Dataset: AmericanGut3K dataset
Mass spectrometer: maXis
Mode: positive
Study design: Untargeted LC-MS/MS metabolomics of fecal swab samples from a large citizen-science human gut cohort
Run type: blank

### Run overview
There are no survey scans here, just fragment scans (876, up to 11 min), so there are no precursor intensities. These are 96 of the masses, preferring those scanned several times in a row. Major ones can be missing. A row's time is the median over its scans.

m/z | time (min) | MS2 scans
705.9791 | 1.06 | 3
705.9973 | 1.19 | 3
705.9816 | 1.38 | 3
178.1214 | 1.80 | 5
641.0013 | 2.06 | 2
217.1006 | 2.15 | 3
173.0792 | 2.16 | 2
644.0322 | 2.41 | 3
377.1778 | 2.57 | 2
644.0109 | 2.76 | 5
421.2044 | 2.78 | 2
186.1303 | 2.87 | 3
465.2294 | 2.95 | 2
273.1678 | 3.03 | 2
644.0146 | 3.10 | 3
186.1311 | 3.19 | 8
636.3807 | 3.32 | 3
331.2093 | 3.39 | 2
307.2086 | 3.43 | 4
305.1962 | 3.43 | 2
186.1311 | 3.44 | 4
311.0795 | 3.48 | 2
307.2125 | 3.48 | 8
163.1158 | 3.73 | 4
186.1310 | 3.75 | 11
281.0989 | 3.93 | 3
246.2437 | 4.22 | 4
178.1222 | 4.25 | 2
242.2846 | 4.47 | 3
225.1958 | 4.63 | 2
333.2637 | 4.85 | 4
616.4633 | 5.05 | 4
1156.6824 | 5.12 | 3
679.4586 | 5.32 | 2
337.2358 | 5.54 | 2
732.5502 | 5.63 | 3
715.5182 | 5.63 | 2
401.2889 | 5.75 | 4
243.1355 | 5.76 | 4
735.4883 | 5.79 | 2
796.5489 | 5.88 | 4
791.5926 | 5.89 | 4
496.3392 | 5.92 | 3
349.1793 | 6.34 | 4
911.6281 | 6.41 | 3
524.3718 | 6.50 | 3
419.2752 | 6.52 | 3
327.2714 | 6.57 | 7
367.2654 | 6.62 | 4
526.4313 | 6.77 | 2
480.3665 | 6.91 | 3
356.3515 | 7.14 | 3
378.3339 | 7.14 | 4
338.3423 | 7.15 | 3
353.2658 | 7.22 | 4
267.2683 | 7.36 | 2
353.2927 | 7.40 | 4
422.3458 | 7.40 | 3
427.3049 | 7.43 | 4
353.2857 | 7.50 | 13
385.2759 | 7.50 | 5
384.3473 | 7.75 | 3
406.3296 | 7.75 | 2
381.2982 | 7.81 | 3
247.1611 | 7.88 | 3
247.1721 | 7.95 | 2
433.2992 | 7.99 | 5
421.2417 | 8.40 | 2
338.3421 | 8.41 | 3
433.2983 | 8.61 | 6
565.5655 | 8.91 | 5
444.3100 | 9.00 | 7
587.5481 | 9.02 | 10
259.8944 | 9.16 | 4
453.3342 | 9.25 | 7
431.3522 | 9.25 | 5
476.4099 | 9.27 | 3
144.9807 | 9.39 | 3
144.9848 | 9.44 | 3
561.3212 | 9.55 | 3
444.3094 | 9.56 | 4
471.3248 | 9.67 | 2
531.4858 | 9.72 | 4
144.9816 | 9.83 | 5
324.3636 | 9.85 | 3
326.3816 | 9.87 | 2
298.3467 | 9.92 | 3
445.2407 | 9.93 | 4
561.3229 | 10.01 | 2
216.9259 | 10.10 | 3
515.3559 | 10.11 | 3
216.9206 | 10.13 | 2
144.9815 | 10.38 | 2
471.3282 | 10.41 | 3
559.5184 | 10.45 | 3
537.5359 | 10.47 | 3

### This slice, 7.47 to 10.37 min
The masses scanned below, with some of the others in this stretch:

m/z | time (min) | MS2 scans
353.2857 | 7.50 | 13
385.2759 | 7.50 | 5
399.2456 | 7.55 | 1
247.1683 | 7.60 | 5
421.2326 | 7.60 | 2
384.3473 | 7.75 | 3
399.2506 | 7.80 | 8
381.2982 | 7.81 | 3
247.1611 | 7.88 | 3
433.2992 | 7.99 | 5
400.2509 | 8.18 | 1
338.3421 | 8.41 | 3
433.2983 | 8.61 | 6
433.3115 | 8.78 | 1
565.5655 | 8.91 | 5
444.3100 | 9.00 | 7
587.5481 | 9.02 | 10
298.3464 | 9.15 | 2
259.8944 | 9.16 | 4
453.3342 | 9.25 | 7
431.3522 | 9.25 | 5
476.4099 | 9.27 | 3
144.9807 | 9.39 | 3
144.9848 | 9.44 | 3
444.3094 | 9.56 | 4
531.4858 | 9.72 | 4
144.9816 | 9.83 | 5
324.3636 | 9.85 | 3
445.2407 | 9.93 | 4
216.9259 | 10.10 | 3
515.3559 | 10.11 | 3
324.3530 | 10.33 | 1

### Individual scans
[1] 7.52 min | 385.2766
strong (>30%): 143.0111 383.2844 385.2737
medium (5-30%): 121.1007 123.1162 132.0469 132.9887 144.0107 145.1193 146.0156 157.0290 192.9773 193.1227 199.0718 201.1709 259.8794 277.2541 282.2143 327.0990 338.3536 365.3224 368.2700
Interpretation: Fragments with one fitting formula: 123.1162 C9H15+, 121.1007 C9H13+.

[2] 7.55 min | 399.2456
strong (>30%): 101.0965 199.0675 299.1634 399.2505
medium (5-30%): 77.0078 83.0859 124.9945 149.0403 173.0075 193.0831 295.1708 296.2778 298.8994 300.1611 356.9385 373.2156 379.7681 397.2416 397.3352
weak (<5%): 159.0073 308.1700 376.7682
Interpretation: Fragments with one fitting formula: 101.0965 C6H13O+, 83.0859 C6H11+.

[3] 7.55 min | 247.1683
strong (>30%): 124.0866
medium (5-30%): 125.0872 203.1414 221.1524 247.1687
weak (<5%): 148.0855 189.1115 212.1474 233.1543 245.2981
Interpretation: Tentative composition C12H19N6+. A better scan would help confirm this. Estimated probability 0.73.
Peaks: 124.0866 = C6H10N3+ | 247.1687 = precursor

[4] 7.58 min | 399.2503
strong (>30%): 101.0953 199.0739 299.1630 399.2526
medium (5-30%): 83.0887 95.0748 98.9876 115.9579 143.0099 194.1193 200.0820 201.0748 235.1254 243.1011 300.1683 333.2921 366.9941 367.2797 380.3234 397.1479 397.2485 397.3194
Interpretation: Likely Tri(butoxyethyl)phosphate, CCCCOCCOP(=O)(OCCOCCCC)OCCOCCCC (C18H39O7P, [M+H]+). A better scan would help confirm this. Estimated probability 0.85.
Peaks: 101.0953 = C6H13O+ (piece *CCOCCCC) | 143.0099 = C2H8O5P+ | 299.1630 = C12H28O6P+ (piece *OP(=O)(OCCOCCCC)OCCOCCCC) | 399.2526 = precursor
Possible structures for C18H39O7P [M+H]+ (probability): 0.85 Tri(butoxyethyl)phosphate, CCCCOCCOP(=O)(OCCOCCCC)OCCOCCCC | 0.03 tris[2-(2-methylpropoxy)ethyl] phosphate, CC(C)COCCOP(=O)(OCCOCC(C)C)OCCOCC(C)C | 0.12 something else

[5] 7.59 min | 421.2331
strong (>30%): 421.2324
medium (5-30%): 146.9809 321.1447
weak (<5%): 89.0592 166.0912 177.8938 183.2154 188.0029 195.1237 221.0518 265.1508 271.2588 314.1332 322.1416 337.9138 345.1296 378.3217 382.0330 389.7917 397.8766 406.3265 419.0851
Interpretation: [M+Na]+ of C18H39O7P; best candidate, uncertain: Tri(butoxyethyl)phosphate, CCCCOCCOP(=O)(OCCOCCCC)OCCOCCCC.

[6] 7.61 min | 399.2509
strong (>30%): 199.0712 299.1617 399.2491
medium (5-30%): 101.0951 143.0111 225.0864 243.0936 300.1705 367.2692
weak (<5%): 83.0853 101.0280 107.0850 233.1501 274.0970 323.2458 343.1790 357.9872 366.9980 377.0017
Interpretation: Tentatively Tri(butoxyethyl)phosphate, CCCCOCCOP(=O)(OCCOCCCC)OCCOCCCC or a related isomer (C18H39O7P, [M+H]+). Estimated probability 0.56. Likely class: Organic phosphoric acids and derivatives. A better scan would help confirm this.
Peaks: 101.0951 = C6H13O+ | 143.0111 = C2H8O5P+ | 299.1617 = C12H28O6P+ | 399.2491 = precursor
Possible structures for C18H39O7P [M+H]+ (probability): 0.38 Tri(butoxyethyl)phosphate, CCCCOCCOP(=O)(OCCOCCCC)OCCOCCCC | 0.12 tris[1-(2-methylpropoxy)ethyl] phosphate, CC(C)COC(C)OP(=O)(OC(C)OCC(C)C)OC(C)OCC(C)C | 0.50 something else

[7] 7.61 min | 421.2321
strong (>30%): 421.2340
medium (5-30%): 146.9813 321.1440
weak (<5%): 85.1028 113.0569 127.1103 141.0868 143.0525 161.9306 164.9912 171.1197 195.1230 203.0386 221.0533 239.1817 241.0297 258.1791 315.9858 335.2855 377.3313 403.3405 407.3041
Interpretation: [M+Na]+ of C18H39O7P; best candidate, uncertain: Tri(butoxyethyl)phosphate, CCCCOCCOP(=O)(OCCOCCCC)OCCOCCCC. A better scan would help confirm this. Estimated probability 0.58.
Peaks: 113.0569 = C4H10NaO2+ | 146.9813 = C2H5NaO4P+ | 164.9912 = C2H7NaO5P+ | 221.0533 = C6H15NaO5P+ | 321.1440 = C12H27NaO6P+ | 421.2340 = precursor
Possible structures for C18H39O7P [M+Na]+ (probability): 0.58 Tri(butoxyethyl)phosphate, CCCCOCCOP(=O)(OCCOCCCC)OCCOCCCC | 0.06 tris[2-(2-methylpropoxy)ethyl] phosphate, CC(C)COCCOP(=O)(OCCOCC(C)C)OCCOCC(C)C | 0.05 tris(6-hydroxyhexyl) phosphate, O=P(OCCCCCCO)(OCCCCCCO)OCCCCCCO | 0.31 something else

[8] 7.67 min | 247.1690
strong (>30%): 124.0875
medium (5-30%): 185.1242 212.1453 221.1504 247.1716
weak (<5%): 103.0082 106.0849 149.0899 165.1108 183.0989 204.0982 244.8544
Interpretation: Tentative composition C16H23O2+. A better scan would help confirm this. Estimated probability 0.68.

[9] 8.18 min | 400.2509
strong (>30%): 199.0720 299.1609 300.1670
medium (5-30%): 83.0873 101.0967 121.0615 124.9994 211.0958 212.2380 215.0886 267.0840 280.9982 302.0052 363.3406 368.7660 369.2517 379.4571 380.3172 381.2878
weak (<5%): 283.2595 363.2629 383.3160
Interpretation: [M+H]+ of C18H39O7P; best candidate, uncertain: Tri(butoxyethyl)phosphate, CCCCOCCOP(=O)(OCCOCCCC)OCCOCCCC. What was isolated is the M+1 isotope of that ion. Estimated probability 0.63.

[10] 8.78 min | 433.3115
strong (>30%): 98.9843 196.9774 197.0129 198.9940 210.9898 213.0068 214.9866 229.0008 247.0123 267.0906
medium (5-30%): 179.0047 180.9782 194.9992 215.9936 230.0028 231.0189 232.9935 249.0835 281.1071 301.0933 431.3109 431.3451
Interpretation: Unknown.

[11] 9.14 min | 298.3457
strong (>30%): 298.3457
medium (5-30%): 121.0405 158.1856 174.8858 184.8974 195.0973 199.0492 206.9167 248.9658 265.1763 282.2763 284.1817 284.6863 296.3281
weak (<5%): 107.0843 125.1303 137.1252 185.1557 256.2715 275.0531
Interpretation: Tentative composition C20H44N+.

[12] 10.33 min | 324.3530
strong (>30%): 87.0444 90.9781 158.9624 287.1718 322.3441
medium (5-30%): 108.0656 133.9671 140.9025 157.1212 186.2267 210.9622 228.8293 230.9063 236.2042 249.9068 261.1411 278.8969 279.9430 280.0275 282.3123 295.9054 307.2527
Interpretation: Fragments with one fitting formula: 108.0656 C3H10NO3+, 87.0444 C4H7O2+.

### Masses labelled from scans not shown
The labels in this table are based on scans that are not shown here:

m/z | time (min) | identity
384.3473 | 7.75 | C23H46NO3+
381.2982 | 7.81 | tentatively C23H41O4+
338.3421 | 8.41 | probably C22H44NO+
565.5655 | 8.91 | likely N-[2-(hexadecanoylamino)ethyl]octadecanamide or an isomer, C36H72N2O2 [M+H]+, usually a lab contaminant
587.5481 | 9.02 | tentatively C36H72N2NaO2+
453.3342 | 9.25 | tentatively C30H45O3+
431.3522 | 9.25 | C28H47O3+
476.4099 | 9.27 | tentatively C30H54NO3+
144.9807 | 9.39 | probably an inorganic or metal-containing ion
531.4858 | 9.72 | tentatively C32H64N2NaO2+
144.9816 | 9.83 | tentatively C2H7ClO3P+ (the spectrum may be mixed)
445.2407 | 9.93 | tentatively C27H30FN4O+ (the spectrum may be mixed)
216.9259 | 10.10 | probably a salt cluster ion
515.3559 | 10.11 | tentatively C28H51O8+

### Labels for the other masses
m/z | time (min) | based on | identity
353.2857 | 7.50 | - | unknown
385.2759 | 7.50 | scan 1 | unknown
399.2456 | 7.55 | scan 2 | unknown
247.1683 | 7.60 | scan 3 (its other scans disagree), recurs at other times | tentatively C12H19N6+ (perhaps background, or a peak's tail)
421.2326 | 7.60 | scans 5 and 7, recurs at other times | tentatively Tri(butoxyethyl)phosphate, C18H39O7P [M+Na]+, usually a lab contaminant (perhaps background, or a peak's tail)
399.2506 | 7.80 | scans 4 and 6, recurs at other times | likely Tri(butoxyethyl)phosphate, C18H39O7P [M+H]+, usually a lab contaminant (perhaps background, or a peak's tail)
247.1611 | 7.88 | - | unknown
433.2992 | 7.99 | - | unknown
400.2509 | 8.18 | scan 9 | perhaps an isotope peak of C18H40O7P+
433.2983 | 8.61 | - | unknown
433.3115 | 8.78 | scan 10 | unknown
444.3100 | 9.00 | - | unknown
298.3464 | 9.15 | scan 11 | tentatively C20H44N+
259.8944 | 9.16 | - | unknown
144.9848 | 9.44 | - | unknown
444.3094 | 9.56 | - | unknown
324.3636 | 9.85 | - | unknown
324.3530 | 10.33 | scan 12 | unknown